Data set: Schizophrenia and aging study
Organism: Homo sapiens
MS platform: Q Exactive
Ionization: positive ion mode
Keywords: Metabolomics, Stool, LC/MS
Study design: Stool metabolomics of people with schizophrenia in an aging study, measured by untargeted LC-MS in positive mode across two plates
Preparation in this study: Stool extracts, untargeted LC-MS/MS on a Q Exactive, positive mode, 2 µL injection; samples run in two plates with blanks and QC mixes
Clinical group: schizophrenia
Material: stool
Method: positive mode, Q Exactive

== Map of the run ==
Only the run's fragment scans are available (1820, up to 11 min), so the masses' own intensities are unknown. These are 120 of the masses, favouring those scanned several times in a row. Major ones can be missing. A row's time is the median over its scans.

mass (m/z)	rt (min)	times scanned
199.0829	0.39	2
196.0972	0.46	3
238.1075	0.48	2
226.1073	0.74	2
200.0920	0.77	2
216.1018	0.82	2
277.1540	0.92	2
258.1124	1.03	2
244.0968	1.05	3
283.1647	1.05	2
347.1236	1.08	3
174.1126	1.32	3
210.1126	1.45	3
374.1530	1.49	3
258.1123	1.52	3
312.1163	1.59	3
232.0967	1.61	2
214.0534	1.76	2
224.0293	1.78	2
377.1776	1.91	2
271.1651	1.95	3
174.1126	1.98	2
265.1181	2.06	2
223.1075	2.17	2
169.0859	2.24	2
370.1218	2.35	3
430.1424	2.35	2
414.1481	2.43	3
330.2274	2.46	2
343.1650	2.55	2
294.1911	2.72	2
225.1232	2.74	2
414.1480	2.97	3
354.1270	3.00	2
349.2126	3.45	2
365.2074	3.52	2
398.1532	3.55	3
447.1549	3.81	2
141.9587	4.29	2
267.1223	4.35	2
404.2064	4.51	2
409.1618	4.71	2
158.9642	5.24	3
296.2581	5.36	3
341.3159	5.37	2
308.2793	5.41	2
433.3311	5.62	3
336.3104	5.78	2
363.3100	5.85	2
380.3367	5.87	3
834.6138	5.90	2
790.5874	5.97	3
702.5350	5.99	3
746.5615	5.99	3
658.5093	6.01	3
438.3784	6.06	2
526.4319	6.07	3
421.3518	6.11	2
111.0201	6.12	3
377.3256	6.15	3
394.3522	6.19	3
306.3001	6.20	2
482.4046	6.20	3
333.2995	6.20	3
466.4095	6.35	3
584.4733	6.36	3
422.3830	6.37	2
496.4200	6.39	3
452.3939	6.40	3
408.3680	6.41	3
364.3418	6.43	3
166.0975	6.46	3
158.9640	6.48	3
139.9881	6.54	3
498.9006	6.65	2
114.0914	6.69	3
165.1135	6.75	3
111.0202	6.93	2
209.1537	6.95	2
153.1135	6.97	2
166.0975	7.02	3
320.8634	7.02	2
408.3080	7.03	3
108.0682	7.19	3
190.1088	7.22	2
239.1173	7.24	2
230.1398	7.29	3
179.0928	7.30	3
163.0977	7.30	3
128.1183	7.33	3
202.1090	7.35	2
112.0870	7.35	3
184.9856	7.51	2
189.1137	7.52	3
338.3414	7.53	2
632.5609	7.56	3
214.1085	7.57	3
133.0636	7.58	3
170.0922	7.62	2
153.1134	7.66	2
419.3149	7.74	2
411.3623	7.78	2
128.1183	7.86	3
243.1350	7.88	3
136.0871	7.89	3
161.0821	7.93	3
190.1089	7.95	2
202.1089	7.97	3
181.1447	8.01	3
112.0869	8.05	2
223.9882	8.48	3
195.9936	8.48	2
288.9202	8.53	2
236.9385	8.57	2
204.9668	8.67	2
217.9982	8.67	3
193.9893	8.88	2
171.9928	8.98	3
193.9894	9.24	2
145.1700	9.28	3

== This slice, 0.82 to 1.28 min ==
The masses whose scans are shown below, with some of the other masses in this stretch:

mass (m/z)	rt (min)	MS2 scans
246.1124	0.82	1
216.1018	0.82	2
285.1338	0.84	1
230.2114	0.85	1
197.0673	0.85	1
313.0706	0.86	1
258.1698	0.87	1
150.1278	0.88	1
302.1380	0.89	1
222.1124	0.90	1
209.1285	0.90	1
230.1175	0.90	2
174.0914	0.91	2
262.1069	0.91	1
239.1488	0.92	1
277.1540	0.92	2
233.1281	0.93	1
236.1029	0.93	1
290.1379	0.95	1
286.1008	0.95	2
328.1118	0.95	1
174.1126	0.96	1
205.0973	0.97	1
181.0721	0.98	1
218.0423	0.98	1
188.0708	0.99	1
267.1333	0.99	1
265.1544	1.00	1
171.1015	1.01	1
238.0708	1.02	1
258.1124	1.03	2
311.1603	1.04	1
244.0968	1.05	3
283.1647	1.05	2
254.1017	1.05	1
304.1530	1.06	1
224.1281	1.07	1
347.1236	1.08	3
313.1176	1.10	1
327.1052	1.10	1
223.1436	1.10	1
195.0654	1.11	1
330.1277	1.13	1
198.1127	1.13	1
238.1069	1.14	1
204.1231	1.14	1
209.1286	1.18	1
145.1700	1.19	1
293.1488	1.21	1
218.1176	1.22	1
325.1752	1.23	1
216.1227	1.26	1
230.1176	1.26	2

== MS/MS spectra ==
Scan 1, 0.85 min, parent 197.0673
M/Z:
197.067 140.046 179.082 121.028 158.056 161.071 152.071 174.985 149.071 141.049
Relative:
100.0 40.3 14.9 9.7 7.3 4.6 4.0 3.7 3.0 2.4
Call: Ion C7H9N4O3+, likely [M+H]+ of C7H8N4O3; structure open.
Structure candidates for C7H8N4O3 [M+H]+, most likely first:
1,7-dimethyluric acid, Cn1c(=O)[nH]c2[nH]c(=O)n(C)c2c1=O: 27%
1,9-dimethyluric acid, Cn1c(=O)[nH]c2c([nH]c(=O)n2C)c1=O: 4%
1,3-dimethyluric acid, Cn1c(=O)c2[nH]c(=O)[nH]c2n(C)c1=O: 4%
something else: 65%

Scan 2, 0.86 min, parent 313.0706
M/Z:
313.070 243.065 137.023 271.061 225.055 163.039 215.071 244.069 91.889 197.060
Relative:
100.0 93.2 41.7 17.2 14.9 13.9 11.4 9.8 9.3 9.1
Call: Composition C17H13O6+; not identified further.

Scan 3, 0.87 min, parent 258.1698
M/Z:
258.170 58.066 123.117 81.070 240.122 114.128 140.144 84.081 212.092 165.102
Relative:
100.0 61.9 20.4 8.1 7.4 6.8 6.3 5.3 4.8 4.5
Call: Ion C13H24NO4+, likely [M+H]+ of C13H23NO4; structure open.
Structure candidates for C13H23NO4 [M+H]+, most likely first:
4-oxo-4-(2,2,6,6-tetramethylpiperidin-4-yl)oxybutanoic acid, CC1(C)CC(OC(=O)CCC(=O)O)CC(C)(C)N1: 39%
COC(=O)CC(=O)OC1CC(C)(C)NC(C)(C)C1: 7%
something else: 54%

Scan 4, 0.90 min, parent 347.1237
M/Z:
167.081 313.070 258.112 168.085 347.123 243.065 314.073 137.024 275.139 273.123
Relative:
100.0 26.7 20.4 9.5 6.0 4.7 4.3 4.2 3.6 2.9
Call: Ion C17H19N2O6+, likely [M+H]+ of C17H18N2O6; structure open.

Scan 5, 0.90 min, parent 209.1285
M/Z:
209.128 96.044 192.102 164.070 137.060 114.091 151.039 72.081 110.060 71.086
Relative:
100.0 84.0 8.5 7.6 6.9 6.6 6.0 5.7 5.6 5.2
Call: Composition C11H17N2O2+; not identified further.

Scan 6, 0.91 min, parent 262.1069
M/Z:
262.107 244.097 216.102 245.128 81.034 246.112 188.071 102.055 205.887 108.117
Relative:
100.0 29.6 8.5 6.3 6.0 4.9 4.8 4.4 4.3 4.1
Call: Ion C14H16NO4+, likely [M+H]+ of C14H15NO4; structure open.
Structure candidates for C14H15NO4 [M+H]+, most likely first:
CCOc1cc2c(c3[nH]c(C(=O)O)cc13)OC(C)C2: 8%
7-(diethylamino)-2-oxochromene-3-carboxylic acid, CCN(CC)c1ccc2cc(C(=O)O)c(=O)oc2c1: 6%
something else: 86%

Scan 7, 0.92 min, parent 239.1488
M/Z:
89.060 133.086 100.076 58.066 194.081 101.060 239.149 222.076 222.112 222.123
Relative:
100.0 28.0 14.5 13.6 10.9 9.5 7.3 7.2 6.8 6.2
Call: Ion formula probably C10H23O6+.
Structure candidates for C10H22O6 [M+H]+, most likely first:
pentaethylene glycol, OCCOCCOCCOCCOCCO: 43%
something else: 57%

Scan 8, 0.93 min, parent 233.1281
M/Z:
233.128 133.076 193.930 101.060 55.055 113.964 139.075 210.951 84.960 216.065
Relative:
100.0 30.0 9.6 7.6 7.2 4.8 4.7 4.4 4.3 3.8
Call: Composition C13H17N2O2+; not identified further.

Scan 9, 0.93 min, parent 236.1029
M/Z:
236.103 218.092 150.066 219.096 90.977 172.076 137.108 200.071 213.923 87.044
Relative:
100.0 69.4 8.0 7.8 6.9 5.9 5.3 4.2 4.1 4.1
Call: Ion C11H14N3O3+, likely [M+H]+ of C11H13N3O3; structure open. Class: Carboxylic acids and derivatives.
Structure candidates for C11H13N3O3 [M+H]+, most likely first:
4-[(2-oxo-1,3-dihydrobenzimidazol-5-yl)amino]butanoic acid, O=C(O)CCCNc1ccc2[nH]c(=O)[nH]c2c1: 49%
something else: 51%

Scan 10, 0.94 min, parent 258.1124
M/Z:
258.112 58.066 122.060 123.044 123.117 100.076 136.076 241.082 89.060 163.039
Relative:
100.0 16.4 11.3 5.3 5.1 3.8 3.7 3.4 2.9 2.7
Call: Ion C15H16NO3+, likely [M+H]+ of C15H15NO3; structure open.
Structure candidates for C15H12O3 [M+NH4]+, most likely first:
Phenoxodiol, Oc1ccc(C2=Cc3ccc(O)cc3OC2)cc1: 14%
something else: 86%

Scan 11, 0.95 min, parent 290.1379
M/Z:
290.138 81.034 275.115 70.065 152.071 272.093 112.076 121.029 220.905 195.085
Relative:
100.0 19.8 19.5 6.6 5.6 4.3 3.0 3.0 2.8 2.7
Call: Ion C16H20NO4+, likely [M+H]+ of C16H19NO4; structure open. A better scan would help confirm this.
Structure candidates for C16H19NO4 [M+H]+, most likely first:
COc1cc(C(C)=O)ccc1OCCNCc1ccco1: 11%
something else: 89%

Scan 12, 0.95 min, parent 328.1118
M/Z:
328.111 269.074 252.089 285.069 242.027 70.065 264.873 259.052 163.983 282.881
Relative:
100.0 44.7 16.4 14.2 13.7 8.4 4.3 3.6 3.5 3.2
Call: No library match. Ranked ion formulas (unconfirmed): C17H18N3O2S+ 0.18. By mass alone: 70.065 C4H8N+. Possible markers: 70.065 (proline immonium).

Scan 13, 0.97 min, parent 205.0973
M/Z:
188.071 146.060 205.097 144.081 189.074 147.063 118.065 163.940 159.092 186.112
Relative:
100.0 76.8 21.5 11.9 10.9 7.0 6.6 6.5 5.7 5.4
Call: Level 3: C11H12N2O2 | [M+H]+ | Tryptophan or isomer | NC(Cc1c[nH]c2ccccc12)C(=O)O The isomer O=C(O)CNCc1c[nH]c2ccccc12 fits about as well. Class: Indoles and derivatives.

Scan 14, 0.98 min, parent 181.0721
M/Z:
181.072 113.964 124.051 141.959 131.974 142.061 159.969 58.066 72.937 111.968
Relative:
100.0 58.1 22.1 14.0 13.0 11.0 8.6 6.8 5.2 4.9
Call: Composition C7H9N4O2+; not identified further.

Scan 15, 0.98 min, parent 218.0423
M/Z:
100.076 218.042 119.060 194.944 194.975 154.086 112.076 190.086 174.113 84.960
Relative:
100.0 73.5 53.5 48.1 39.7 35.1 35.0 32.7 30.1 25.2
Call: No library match. Formula: undetermined.

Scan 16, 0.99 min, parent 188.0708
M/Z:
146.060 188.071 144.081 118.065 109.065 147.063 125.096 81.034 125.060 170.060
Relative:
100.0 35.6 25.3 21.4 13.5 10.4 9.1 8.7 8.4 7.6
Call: Comes out with scan 13, and the two masses fit one molecule, C11H12N2O2, as [M+H]+ there and [M+H-NH3]+ here. The ion is then C11H10NO2+.

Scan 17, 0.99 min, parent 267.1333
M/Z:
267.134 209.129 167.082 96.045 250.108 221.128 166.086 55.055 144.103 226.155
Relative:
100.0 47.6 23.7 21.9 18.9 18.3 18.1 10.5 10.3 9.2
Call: Ion C13H19N2O4+, likely [M+H]+ of C13H18N2O4; structure open. A better scan would help confirm this.

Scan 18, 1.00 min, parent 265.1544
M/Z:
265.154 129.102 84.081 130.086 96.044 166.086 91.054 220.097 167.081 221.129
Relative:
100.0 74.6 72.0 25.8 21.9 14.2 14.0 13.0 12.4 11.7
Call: Ion C14H21N2O3+, likely [M+H]+ of C14H20N2O3; structure open. Class: Carboxylic acids and derivatives.
Structure candidates for C14H20N2O3 [M+H]+, most likely first:
6-amino-2-[(2-phenylacetyl)amino]hexanoic acid, NCCCCC(NC(=O)Cc1ccccc1)C(=O)O (in silico): 12%
something else: 88%

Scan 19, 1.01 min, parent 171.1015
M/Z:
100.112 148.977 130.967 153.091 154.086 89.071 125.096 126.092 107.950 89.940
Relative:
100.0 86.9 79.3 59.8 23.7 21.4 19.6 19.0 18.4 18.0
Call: Ion C9H15O3+, likely [M+H]+ of C9H14O3; structure open. Some main peaks are unassigned, so the spectrum may be mixed.

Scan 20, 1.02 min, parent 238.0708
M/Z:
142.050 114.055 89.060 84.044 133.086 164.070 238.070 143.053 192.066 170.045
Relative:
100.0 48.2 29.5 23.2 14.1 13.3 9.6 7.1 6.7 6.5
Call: Tentatively O=C(CN1C(=O)CCC1C(=O)O)c1ccco1 (C11H11NO5, [M+H]+). Class: Carboxylic acids and derivatives.
Structure candidates for C11H11NO5 [M+H]+, most likely first:
O=C(CN1C(=O)CCC1C(=O)O)c1ccco1: 69%
something else: 31%

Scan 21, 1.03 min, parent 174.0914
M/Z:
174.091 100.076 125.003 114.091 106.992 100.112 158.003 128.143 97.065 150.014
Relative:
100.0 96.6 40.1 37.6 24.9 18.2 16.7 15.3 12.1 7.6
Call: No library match. Formula: undetermined. By mass alone: 100.112 C6H14N+.

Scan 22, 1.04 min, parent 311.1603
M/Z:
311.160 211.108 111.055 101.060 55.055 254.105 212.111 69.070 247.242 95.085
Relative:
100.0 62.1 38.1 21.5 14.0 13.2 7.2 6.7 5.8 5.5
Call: Ion formula probably C15H23N2O5+. This ion alone may not settle the call.

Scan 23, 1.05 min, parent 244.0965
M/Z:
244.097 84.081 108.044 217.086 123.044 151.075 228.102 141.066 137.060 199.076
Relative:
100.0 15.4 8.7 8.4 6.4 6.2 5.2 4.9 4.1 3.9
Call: Ion formula probably C14H14NO3+.

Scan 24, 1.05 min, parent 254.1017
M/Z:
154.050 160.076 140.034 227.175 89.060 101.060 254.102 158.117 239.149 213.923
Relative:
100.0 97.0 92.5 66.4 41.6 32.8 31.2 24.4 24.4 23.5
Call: Ion C12H16NO5+, likely [M+H]+ of C12H15NO5; structure open.

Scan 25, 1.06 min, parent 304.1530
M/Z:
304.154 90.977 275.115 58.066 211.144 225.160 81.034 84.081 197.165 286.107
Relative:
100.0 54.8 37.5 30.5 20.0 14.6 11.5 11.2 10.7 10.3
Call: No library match. Formula: undetermined. By mass alone: 84.081 C5H10N+, 81.034 C5H5O+, 58.066 C3H8N+. Possible markers: 84.081 (lysine or pipecolate immonium).

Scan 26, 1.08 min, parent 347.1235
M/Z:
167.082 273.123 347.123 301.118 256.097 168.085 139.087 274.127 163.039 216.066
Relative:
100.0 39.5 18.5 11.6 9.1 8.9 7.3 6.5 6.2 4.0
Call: Ion C17H19N2O6+, likely [M+H]+ of C17H18N2O6; structure open.

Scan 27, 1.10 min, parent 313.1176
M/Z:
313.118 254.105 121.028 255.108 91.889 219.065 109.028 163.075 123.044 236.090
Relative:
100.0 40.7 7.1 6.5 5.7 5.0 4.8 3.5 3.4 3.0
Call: Ion C17H17N2O4+, likely [M+H]+ of C17H16N2O4; structure open. A better scan would help confirm this.
Structure candidates for C17H16N2O4 [M+H]+, most likely first:
COc1cc(-c2nc3ccc(C)cc3[nH]2)ccc1OCC(=O)O: 8%
COc1cc(-c2nc3c(C)cccc3[nH]2)ccc1OCC(=O)O: 3%
something else: 89%

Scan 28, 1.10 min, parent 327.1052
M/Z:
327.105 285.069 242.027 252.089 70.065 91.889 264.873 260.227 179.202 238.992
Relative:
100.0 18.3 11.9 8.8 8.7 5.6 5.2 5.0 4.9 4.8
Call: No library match. Formula: undetermined. By mass alone: 70.065 C4H8N+. Possible markers: 70.065 (proline immonium).

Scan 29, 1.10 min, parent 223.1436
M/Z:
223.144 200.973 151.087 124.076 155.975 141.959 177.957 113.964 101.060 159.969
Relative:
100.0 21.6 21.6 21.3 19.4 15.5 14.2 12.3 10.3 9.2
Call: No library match. Formula: undetermined. By mass alone: 151.087 C8H11N2O+, 124.076 C7H10NO+, 101.060 C5H9O2+.

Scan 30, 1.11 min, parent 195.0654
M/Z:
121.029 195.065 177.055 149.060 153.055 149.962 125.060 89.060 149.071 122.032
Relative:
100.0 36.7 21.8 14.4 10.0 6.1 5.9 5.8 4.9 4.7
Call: Ion C10H11O4+, likely [M+H]+ of C10H10O4; structure open.

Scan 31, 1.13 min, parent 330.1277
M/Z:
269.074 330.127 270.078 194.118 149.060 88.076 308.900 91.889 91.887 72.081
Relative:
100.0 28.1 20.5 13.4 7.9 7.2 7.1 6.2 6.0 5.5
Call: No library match. Ranked ion formulas (unconfirmed): C17H20N3O2S+ 0.13. By mass alone: 88.076 C4H10NO+, 72.081 C4H10N+.

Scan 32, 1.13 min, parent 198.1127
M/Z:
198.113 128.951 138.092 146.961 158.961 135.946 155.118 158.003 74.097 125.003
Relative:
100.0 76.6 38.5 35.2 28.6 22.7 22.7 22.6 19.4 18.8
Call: Ion formula probably C10H16NO3+. Some main peaks are unassigned, so the spectrum may be mixed.

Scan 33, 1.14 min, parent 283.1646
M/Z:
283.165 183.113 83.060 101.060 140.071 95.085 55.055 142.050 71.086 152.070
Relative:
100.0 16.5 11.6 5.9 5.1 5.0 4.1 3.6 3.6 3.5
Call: Ion formula probably C14H23N2O4+. This ion alone may not settle the call.

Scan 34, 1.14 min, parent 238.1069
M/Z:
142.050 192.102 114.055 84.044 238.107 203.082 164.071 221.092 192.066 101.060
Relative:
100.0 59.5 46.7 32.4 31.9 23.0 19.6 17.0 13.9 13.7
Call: Composition C12H16NO4+; not identified further. Class: Carboxylic acids and derivatives.

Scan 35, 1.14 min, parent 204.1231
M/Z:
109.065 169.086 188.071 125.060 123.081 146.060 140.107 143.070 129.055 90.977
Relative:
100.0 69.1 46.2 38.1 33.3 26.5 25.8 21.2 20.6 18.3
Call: Composition C9H18NO4+; not identified further.

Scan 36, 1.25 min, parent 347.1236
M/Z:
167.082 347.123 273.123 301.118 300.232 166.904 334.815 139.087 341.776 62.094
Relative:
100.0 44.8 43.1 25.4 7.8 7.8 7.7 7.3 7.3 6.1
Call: Ion C17H19N2O6+, likely [M+H]+ of C17H18N2O6; structure open.

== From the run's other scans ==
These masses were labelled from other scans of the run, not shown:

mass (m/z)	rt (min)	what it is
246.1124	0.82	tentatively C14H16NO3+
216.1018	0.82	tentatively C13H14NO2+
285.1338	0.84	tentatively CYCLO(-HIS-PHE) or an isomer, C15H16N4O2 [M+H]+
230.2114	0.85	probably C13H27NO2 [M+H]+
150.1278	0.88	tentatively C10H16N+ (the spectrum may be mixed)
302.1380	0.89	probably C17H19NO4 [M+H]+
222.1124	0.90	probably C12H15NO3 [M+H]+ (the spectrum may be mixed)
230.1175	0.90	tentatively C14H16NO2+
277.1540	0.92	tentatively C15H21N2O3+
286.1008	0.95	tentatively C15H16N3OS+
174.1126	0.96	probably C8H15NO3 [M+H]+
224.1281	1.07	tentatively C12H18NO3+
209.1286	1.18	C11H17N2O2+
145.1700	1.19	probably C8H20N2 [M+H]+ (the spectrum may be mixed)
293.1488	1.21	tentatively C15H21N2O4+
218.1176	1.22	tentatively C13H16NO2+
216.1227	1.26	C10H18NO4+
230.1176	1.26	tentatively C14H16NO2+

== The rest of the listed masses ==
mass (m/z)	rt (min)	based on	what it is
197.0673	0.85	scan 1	probably C7H8N4O3 [M+H]+
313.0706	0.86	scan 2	C17H13O6+
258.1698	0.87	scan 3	probably C13H23NO4 [M+H]+
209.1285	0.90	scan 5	C11H17N2O2+
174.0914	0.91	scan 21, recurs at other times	not assigned (perhaps background, or a peak's tail)
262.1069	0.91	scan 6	probably C14H15NO4 [M+H]+
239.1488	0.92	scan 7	tentatively C10H23O6+
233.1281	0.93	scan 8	C13H17N2O2+
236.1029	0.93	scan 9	probably C11H13N3O3 [M+H]+
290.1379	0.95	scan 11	probably C16H19NO4 [M+H]+
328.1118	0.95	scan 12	not assigned
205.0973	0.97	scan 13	tentatively Tryptophan or an isomer, C11H12N2O2 [M+H]+
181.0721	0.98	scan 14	probably C7H9N4O2+
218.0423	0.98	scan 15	not assigned
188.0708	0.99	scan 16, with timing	probably [M+H-NH3]+ of the molecule that gives 205.0973 (tentatively Tryptophan or an isomer)
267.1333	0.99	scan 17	probably C13H18N2O4 [M+H]+
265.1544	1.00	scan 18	probably C14H20N2O3 [M+H]+
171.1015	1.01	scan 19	probably C9H14O3 [M+H]+ (the spectrum may be mixed)
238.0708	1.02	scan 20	tentatively O=C(CN1C(=O)CCC1C(=O)O)c1ccco1, C11H11NO5 [M+H]+
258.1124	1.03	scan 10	probably C15H15NO3 [M+H]+
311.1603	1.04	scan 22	tentatively C15H23N2O5+
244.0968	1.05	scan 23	tentatively C14H14NO3+
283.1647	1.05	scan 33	tentatively C14H23N2O4+
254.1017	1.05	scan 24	probably C12H15NO5 [M+H]+
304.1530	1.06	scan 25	not assigned
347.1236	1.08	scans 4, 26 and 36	probably C17H18N2O6 [M+H]+
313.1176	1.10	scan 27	probably C17H16N2O4 [M+H]+
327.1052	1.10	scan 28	not assigned
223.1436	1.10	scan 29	not assigned
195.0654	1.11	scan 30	probably C10H10O4 [M+H]+
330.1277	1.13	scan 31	not assigned
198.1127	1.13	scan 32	tentatively C10H16NO3+ (the spectrum may be mixed)
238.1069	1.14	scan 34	C12H16NO4+
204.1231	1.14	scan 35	C9H18NO4+
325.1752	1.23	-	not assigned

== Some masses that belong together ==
- At 0.97 min, 2 masses probably come from one molecule, tentatively Tryptophan or an isomer (C11H12N2O2): 205.0973 [M+H]+ and 188.0708 [M+H-NH3]+.